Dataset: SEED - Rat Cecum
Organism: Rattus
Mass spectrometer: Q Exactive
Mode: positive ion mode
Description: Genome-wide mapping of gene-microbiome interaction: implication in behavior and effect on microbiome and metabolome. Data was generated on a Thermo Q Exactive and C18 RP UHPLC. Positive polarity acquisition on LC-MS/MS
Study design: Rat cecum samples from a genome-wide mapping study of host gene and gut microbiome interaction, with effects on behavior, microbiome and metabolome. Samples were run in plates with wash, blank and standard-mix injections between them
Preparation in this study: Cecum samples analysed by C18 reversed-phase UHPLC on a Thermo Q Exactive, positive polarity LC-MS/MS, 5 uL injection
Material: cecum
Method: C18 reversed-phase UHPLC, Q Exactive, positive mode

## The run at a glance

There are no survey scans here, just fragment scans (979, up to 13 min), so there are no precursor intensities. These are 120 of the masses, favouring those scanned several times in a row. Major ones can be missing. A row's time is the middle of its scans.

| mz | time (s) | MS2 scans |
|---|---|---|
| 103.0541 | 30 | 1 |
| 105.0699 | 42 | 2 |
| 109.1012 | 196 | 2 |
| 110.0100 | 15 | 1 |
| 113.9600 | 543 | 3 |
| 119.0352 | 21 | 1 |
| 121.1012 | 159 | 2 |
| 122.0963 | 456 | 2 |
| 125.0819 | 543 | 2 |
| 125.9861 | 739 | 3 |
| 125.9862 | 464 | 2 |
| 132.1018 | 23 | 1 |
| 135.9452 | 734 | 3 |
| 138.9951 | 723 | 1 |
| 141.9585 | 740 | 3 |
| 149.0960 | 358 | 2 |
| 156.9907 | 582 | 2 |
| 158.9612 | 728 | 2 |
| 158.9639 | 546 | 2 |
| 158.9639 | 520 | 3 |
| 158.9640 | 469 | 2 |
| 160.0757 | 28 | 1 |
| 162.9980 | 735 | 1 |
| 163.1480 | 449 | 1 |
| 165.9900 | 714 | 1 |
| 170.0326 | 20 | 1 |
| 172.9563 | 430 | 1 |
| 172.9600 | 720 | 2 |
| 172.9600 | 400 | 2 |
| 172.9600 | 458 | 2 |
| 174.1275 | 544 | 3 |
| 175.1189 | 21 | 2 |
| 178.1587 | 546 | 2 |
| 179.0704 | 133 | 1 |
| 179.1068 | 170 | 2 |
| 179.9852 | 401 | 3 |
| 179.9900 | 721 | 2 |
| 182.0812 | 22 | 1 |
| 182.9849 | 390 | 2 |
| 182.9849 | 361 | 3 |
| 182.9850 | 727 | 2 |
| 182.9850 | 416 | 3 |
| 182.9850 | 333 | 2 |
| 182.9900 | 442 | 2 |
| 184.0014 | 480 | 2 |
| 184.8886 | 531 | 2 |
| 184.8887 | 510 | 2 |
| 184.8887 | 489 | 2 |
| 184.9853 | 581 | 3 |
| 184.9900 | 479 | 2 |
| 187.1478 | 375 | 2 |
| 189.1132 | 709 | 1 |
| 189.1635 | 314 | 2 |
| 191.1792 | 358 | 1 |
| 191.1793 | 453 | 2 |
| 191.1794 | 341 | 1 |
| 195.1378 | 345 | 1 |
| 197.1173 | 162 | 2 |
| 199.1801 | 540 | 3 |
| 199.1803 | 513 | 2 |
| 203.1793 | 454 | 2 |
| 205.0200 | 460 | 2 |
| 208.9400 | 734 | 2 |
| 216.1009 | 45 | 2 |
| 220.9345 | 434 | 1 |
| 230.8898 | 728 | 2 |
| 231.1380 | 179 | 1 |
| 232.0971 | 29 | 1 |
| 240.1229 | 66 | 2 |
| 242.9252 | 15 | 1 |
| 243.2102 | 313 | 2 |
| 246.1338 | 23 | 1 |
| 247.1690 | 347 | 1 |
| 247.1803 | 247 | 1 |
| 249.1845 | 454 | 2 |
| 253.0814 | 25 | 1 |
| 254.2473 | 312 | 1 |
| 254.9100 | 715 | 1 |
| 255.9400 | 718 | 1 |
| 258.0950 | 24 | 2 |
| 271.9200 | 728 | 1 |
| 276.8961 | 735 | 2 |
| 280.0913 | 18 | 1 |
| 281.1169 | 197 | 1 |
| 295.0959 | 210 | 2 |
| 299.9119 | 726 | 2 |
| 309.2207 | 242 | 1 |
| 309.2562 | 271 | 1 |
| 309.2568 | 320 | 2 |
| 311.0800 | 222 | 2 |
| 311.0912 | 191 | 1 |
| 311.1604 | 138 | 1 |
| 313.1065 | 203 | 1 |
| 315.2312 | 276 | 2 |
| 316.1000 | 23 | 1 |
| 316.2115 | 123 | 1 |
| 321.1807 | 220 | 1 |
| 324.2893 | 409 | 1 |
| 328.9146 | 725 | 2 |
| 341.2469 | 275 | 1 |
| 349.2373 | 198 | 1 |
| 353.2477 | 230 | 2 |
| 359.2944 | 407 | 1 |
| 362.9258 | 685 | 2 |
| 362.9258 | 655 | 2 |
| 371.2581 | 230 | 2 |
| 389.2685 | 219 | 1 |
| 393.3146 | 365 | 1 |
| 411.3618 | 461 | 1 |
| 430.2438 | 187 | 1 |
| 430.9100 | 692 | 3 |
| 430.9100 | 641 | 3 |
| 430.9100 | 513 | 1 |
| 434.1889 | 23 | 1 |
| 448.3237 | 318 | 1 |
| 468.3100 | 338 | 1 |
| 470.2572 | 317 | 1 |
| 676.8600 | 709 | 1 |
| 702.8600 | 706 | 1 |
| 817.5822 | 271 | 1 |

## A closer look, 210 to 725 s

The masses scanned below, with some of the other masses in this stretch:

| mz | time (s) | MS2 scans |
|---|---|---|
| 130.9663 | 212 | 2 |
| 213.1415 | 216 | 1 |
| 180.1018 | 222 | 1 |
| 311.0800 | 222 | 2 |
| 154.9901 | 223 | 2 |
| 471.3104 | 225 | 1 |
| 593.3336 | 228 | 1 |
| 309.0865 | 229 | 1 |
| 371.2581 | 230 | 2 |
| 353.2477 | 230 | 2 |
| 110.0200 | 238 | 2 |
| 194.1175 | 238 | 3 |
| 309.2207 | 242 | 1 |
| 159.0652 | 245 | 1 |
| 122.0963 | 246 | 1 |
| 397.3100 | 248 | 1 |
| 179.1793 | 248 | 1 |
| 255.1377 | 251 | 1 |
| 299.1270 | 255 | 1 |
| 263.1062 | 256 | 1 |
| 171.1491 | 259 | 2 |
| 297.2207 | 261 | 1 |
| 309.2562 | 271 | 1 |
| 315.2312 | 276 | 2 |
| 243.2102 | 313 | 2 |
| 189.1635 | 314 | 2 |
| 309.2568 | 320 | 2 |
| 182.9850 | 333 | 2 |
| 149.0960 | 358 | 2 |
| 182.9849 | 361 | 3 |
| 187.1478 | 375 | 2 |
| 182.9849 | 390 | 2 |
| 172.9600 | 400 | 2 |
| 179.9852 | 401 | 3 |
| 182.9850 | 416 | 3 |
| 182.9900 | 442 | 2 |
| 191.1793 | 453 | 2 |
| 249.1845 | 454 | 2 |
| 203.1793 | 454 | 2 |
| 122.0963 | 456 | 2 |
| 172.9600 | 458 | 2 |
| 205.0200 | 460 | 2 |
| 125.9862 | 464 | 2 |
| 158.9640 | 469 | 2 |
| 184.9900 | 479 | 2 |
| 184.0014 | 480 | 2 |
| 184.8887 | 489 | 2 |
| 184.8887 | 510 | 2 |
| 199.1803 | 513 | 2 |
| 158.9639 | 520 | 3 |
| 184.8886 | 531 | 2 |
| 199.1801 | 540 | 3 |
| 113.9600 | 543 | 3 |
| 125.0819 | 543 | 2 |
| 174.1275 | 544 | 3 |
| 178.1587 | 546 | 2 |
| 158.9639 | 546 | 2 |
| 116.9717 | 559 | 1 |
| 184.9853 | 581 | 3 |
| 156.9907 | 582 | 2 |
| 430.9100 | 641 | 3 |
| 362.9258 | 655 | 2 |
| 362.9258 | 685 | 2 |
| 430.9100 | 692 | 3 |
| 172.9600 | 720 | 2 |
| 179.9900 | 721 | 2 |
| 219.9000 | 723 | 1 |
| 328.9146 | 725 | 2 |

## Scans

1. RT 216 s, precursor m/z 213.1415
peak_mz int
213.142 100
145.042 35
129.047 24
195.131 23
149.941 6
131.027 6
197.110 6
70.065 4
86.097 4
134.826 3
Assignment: Likely inorganic or metal-containing ion. A better scan would help confirm this. Estimated probability 0.78.

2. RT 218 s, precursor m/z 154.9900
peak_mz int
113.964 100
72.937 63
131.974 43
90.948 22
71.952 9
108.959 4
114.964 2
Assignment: Likely inorganic or metal-containing ion. Estimated probability 0.80.

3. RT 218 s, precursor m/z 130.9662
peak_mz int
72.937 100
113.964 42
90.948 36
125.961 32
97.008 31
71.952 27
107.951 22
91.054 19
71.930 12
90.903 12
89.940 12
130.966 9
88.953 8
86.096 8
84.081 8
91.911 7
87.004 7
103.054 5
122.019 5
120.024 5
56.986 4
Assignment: Likely inorganic or metal-containing ion. Estimated probability 0.80.

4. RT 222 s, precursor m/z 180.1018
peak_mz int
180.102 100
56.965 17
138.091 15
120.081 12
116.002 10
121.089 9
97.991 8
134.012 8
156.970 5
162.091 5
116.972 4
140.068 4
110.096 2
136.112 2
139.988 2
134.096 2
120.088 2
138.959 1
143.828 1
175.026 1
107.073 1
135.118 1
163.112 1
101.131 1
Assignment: Ion formula C10H14NO2+; adduct and structure open.

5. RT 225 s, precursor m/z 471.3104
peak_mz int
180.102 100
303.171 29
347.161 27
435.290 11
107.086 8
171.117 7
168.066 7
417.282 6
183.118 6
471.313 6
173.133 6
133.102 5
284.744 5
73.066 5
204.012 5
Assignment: Tentative composition C29H43O5+. Another ion of the same compound would help confirm this. Some main peaks are unassigned, so the spectrum may be mixed.

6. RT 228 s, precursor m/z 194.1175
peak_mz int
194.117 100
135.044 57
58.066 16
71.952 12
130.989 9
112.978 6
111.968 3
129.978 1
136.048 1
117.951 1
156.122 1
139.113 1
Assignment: Likely formula C11H16NO2 ([M]+, ion C11H16NO2+). Estimated probability 0.81.
Possible structures for C11H16NO2 [M]+ (probability): 0.48 (4-carboxyphenyl)methyl-trimethylazanium, C[N+](C)(C)Cc1ccc(C(=O)O)cc1 | 0.03 (3-carboxyphenyl)methyl-trimethylazanium, C[N+](C)(C)Cc1cccc(C(=O)O)c1 | 0.49 something else
Peak assignments: 58.066: C3H8N+ loss of C8H8O2 | 135.044: C8H7O2+ loss of C3H9N | 194.117: precursor

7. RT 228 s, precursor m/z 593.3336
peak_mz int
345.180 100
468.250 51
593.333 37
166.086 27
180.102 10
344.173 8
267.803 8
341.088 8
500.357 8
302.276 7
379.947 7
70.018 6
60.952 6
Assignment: [M+H]+ of C33H44N4O6; best candidate, uncertain: Urobilinogen, CCC1=C(C)C(Cc2[nH]c(Cc3[nH]c(CC4NC(=O)C(C)=C4CC)c(C)c3CCC(=O)O)c(CCC(=O)O)c2C)NC1=O. Estimated probability 0.57.
Possible structures for C33H44N4O6 [M+H]+ (probability): 0.57 Urobilinogen, CCC1=C(C)C(Cc2[nH]c(Cc3[nH]c(CC4NC(=O)C(C)=C4CC)c(C)c3CCC(=O)O)c(CCC(=O)O)c2C)NC1=O | 0.43 something else
Peak assignments: 166.086: C9H12NO2+ | 180.102: C10H14NO2+ | 341.088: C16H13N4O5+ | 345.180: C19H25N2O4+ | 468.250: C26H34N3O5+ loss of C7H11NO | 593.333: precursor

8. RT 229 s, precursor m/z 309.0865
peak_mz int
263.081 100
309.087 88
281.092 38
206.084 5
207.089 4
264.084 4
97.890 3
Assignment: [M+H]+ of C17H12N2O4, probably Flazin, O=C(O)c1cc2c([nH]c3ccccc32)c(-c2ccc(CO)o2)n1. Estimated probability 0.76.
Possible structures for C17H12N2O4 [M+H]+ (probability): 0.76 Flazin, O=C(O)c1cc2c([nH]c3ccccc32)c(-c2ccc(CO)o2)n1 | 0.24 something else
Peak assignments: 263.081: C16H11N2O2+ loss of CH2O2 | 281.092: C16H13N2O3+ loss of CO | 309.087: precursor

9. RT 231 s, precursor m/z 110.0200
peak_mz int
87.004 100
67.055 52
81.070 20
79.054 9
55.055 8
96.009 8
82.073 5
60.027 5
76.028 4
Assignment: Likely inorganic or metal-containing ion. A better scan would help confirm this. Estimated probability 0.90.

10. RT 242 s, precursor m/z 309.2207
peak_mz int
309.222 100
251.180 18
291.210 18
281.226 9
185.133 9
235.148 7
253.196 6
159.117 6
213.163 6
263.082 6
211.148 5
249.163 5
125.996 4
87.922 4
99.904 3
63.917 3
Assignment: Tentative composition C22H29O+. Another ion of the same compound would help confirm this. Estimated probability 0.84.
Peak assignments: 159.117: C12H15+ loss of C10H14O | 185.133: C14H17+ loss of C8H12O | 211.148: C16H19+ loss of C6H10O | 235.148: C18H19+ loss of C4H10O | 249.163: C19H21+ loss of C3H8O | 251.180: C19H23+ loss of C3H6O | 281.226: C21H29+ loss of CO | 309.222: precursor

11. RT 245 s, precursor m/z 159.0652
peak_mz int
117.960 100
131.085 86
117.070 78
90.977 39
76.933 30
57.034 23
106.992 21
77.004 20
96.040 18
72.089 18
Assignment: Tentative composition C7H11O4+. A better scan would help confirm this.

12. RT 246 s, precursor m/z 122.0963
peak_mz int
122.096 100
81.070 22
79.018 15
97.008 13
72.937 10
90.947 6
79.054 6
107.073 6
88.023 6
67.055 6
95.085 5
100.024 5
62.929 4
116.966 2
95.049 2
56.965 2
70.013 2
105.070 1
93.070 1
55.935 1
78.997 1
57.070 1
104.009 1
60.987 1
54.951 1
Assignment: Ion formula C8H12N+; adduct and structure open. A better scan would help confirm this.

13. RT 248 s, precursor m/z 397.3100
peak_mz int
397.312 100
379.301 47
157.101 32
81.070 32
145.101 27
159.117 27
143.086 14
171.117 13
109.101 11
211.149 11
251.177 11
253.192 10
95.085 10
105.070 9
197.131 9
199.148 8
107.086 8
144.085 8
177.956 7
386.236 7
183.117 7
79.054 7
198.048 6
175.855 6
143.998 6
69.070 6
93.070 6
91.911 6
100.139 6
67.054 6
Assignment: Ion formula C27H41O2+; adduct and structure open. Estimated probability 1.00. Likely class: Steroids and steroid derivatives.
Peak assignments: 67.054: C5H7+ | 69.070: C5H9+ | 79.054: C6H7+ | 81.070: C6H9+ | 93.070: C7H9+ | 95.085: C7H11+ | 105.070: C8H9+ | 107.086: C8H11+ | 109.101: C8H13+ | 143.086: C11H11+ | 145.101: C11H13+ | 157.101: C12H13+ | 159.117: C12H15+ | 171.117: C13H15+ | 183.117: C14H15+ | 199.148: C15H19+ loss of C12H22O2 | 211.149: C16H19+ loss of C11H22O2 | 397.312: precursor

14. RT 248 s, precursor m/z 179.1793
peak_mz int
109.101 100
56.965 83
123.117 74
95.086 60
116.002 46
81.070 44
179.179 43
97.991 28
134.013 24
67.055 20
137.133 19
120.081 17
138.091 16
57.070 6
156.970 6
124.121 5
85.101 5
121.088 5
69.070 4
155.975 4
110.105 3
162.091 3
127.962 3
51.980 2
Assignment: Precursor loses C3H6 to 137.133, C4H8 to 123.117. By mass alone: 137.133 C10H17+, 123.117 C9H15+, 109.101 C8H13+, 95.086 C7H11+, 81.070 C6H9+, 67.055 C5H7+.

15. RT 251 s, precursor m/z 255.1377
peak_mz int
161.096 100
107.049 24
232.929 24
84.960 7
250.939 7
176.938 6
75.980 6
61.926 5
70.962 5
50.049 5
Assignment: Ion formula C17H19O2+; adduct and structure open. A better scan would help confirm this. Estimated probability 0.91.
Possible structures for C17H18O2 [M+H]+ (probability): 0.31 4-[1-(4-hydroxyphenyl)cyclopentyl]phenol, Oc1ccc(C2(c3ccc(O)cc3)CCCC2)cc1 | 0.09 C=C1C=CC(=O)C2C(Cc3ccc(O)cc3)CCC12 | 0.08 1-[(4-hydroxyphenyl)methyl]-1-methyl-2,3-dihydroinden-5-ol, CC1(Cc2ccc(O)cc2)CCc2cc(O)ccc21 | 0.52 something else
Peak assignments: 107.049: C7H7O+ loss of C10H12O | 161.096: C11H13O+ loss of C6H6O

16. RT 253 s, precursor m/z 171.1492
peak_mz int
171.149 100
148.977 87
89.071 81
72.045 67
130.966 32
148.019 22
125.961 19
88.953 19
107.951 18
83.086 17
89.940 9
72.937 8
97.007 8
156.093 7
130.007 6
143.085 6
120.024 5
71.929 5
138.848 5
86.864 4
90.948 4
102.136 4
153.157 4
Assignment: Tentative composition C9H19N2O+.

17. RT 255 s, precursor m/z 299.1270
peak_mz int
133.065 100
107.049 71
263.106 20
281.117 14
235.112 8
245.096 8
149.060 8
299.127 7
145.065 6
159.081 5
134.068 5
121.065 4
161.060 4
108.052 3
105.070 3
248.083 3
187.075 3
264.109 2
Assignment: Putatively Enterolactone (C18H18O4, [M+H]+): O=C1OCC(Cc2cccc(O)c2)C1Cc1cccc(O)c1.
Peak assignments: 105.070: C8H9+ loss of C10H10O4 | 107.049: C7H7O+ loss of C11H12O3 | 121.065: C8H9O+ loss of C10H10O3 | 133.065: C9H9O+ loss of C9H10O3 | 145.065: C10H9O+ loss of C8H10O3 | 149.060: C9H9O2+ loss of C9H10O2 | 159.081: C11H11O+ loss of C7H8O3 | 161.060: C10H9O2+ loss of C8H10O2 | 187.075: C12H11O2+ loss of C6H8O2 | 235.112: C17H15O+ loss of CH2O2 + H2O | 245.096: C18H13O+ loss of 3 H2O | 263.106: C18H15O2+ loss of 2 H2O | 281.117: C18H17O3+ loss of H2O | 299.127: precursor

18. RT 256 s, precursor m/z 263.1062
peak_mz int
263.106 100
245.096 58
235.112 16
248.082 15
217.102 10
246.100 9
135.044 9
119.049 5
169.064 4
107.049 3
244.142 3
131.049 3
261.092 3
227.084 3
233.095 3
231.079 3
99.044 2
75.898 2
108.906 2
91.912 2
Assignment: Appears at about the same time as scan 17, and together they fit one molecule, C18H18O4, as [M+H]+ there and [M+H-2H2O]+ here. The ion is then C18H15O2+.
Peak assignments: 107.049: C7H7O+ loss of C11H8O | 119.049: C8H7O+ loss of C10H8O | 131.049: C9H7O+ loss of C9H8O | 135.044: C8H7O2+ loss of C10H8 | 169.064: C12H9O+ loss of C6H6O | 217.102: C17H13+ loss of CH2O2 | 227.084: C18H11+ loss of 2 H2O | 233.095: C17H13O+ loss of CH2O | 235.112: C17H15O+ loss of CO | 245.096: C18H13O+ loss of H2O | 263.106: precursor

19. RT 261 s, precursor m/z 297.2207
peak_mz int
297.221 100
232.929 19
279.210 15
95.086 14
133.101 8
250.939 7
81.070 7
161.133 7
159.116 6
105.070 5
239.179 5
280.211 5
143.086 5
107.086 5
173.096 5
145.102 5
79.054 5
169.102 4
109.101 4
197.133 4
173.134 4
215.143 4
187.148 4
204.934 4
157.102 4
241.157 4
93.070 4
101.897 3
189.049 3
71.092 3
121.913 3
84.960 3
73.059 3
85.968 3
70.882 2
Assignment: Tentative composition C21H29O+. Estimated probability 0.80.
Possible structures (probability): 0.05 CC(=O)C1=CCC2C3=CC=C4CCCCC4(C)C3CCC12C as [M+H]+ | 0.05 17alpha-hydroxypregnenolone, CC(=O)C1(O)CCC2C3CC=C4CC(O)CCC4(C)C3CCC21C as [M+H-2H2O]+ | 0.05 Alfaxalone, CC(=O)C1CCC2C3CCC4CC(O)CCC4(C)C3C(=O)CC12C as [M+H-2H2O]+ | 0.05 CC(=O)C1CCC2C3C=CC4=CC=CCC4(C)C3CCC12C as [M+H]+ | 0.04 CC(=O)C1CCC2C3=CC=C4C=CCCC4(C)C3CCC12C as [M+H]+ | 0.76 something else
Peak assignments: 79.054: C6H7+ | 81.070: C6H9+ | 93.070: C7H9+ | 95.086: C7H11+ | 105.070: C8H9+ loss of C13H20O | 107.086: C8H11+ loss of C13H18O | 109.101: C8H13+ loss of C13H16O | 133.101: C10H13+ loss of C11H16O | 143.086: C11H11+ loss of C10H18O | 145.102: C11H13+ loss of C10H16O | 157.102: C12H13+ loss of C9H16O | 159.116: C12H15+ loss of C9H14O | 161.133: C12H17+ loss of C9H12O | 169.102: C13H13+ loss of C8H16O | 173.096: C12H13O+ loss of C9H16 | 187.148: C14H19+ loss of C7H10O | 197.133: C15H17+ loss of C6H12O | 215.143: C15H19O+ loss of C6H10 | 239.179: C18H23+ loss of C3H6O | 279.210: C21H27+ loss of H2O | 297.221: precursor

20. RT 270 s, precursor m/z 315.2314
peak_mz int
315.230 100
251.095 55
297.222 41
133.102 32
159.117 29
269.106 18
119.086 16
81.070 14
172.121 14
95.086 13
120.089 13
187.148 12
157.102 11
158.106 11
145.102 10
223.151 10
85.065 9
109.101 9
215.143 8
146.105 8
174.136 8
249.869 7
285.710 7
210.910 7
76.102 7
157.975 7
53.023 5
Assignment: Ion formula C21H31O2+; adduct and structure open.

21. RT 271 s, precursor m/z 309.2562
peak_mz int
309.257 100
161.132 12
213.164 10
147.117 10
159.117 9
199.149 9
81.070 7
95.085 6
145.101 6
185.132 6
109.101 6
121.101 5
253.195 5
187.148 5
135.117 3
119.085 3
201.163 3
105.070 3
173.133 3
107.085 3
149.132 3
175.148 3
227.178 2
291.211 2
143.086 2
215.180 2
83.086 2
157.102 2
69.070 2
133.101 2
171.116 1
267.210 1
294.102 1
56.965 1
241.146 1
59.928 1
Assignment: Tentative composition C23H33+. Another ion of the same compound would help confirm this. Estimated probability 0.85.
Peak assignments: 69.070: C5H9+ | 81.070: C6H9+ | 83.086: C6H11+ | 95.085: C7H11+ | 105.070: C8H9+ | 107.085: C8H11+ | 109.101: C8H13+ | 119.085: C9H11+ loss of C14H22 | 121.101: C9H13+ loss of C14H20 | 133.101: C10H13+ loss of C13H20 | 135.117: C10H15+ loss of C13H18 | 143.086: C11H11+ loss of C12H22 | 145.101: C11H13+ loss of C12H20 | 147.117: C11H15+ loss of C12H18 | 149.132: C11H17+ loss of C12H16 | 157.102: C12H13+ loss of C11H20 | 159.117: C12H15+ loss of C11H18 | 161.132: C12H17+ loss of C11H16 | 171.116: C13H15+ loss of C10H18 | 173.133: C13H17+ loss of C10H16 | 175.148: C13H19+ loss of C10H14 | 185.132: C14H17+ loss of C9H16 | 187.148: C14H19+ loss of C9H14 | 199.149: C15H19+ loss of C8H14 | 201.163: C15H21+ loss of C8H12 | 213.164: C16H21+ loss of C7H12 | 215.180: C16H23+ loss of C7H10 | 227.178: C17H23+ loss of C6H10 | 253.195: C19H25+ loss of C4H8 | 267.210: C20H27+ loss of C3H6 | 309.257: precursor

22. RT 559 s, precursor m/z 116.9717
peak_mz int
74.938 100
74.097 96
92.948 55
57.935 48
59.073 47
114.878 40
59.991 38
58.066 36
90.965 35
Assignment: Likely inorganic or metal-containing ion. Estimated probability 0.80.

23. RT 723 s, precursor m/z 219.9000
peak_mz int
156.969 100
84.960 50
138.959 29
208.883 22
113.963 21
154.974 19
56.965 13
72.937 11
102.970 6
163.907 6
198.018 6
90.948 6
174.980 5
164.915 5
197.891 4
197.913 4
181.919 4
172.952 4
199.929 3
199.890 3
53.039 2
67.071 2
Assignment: Likely inorganic or metal-containing ion. Estimated probability 0.80.

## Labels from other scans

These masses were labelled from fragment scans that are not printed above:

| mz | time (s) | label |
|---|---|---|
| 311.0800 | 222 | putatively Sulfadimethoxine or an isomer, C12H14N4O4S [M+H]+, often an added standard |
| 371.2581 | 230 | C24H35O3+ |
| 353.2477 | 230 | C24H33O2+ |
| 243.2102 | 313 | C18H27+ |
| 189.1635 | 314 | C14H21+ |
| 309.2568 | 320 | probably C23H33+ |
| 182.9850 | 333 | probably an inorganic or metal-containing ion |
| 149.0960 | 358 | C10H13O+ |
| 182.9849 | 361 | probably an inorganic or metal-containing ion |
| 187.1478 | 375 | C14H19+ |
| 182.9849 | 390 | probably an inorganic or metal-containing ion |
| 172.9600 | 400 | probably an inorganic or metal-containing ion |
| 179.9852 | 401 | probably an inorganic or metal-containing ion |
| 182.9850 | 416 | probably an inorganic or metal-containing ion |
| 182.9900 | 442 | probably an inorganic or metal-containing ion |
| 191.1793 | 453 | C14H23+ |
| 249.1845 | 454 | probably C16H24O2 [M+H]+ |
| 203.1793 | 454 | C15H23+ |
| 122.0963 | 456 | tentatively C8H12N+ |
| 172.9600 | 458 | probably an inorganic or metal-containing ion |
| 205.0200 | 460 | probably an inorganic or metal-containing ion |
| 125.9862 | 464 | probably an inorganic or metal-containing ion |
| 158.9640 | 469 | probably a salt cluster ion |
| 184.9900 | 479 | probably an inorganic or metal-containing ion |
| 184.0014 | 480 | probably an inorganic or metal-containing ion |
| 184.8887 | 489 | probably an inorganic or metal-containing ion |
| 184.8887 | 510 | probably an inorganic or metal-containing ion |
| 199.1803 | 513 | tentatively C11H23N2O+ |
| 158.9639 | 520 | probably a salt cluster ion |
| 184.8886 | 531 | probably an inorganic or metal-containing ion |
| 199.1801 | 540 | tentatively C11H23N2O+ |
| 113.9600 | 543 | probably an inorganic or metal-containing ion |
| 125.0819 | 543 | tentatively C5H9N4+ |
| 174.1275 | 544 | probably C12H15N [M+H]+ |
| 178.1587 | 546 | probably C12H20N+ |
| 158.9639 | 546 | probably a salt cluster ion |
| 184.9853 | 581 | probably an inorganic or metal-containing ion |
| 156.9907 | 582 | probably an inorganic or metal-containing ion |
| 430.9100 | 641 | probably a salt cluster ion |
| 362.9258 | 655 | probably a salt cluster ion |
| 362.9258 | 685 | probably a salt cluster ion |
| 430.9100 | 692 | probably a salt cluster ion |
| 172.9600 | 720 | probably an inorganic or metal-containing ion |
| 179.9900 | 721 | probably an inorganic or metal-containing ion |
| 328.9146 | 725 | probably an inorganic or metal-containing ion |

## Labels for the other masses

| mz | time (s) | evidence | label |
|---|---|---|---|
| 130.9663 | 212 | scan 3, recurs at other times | probably an inorganic or metal-containing ion (perhaps background, or a peak's tail) |
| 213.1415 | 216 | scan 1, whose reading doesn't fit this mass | unknown |
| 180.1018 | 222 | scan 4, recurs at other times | probably C10H14NO2+ (perhaps background, or a peak's tail) |
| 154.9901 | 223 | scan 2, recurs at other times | probably an inorganic or metal-containing ion (perhaps background, or a peak's tail) |
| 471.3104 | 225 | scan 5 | tentatively C29H43O5+ (the spectrum may be mixed) |
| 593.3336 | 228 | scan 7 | tentatively Urobilinogen, C33H44N4O6 [M+H]+ |
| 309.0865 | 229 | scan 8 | likely Flazin, C17H12N2O4 [M+H]+ |
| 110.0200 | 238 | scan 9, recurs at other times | probably an inorganic or metal-containing ion (perhaps background, or a peak's tail) |
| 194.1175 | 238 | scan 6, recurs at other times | probably C11H16NO2 [M]+ (perhaps background, or a peak's tail) |
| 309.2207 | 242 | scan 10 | tentatively C22H29O+ |
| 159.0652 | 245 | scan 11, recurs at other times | tentatively C7H11O4+ (perhaps background, or a peak's tail) |
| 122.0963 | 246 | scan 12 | probably C8H12N+ |
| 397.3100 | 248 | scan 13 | C27H41O2+ |
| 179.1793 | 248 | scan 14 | unknown |
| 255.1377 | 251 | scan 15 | probably C17H19O2+ |
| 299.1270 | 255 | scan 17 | putatively Enterolactone, C18H18O4 [M+H]+ |
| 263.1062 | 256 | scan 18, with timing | probably [M+H-2H2O]+ of the molecule that gives 299.1270 (putatively Enterolactone) |
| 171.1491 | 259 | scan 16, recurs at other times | tentatively C9H19N2O+ (perhaps background, or a peak's tail) |
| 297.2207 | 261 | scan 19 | tentatively C21H29O+ |
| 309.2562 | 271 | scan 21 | tentatively C23H33+ |
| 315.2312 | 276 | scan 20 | probably C21H31O2+ |
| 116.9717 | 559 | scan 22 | probably an inorganic or metal-containing ion |
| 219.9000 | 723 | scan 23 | probably an inorganic or metal-containing ion |

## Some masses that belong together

- At 255 s, 2 masses probably come from one molecule, putatively Enterolactone (C18H18O4): 299.1270 [M+H]+ and 263.1062 [M+H-2H2O]+.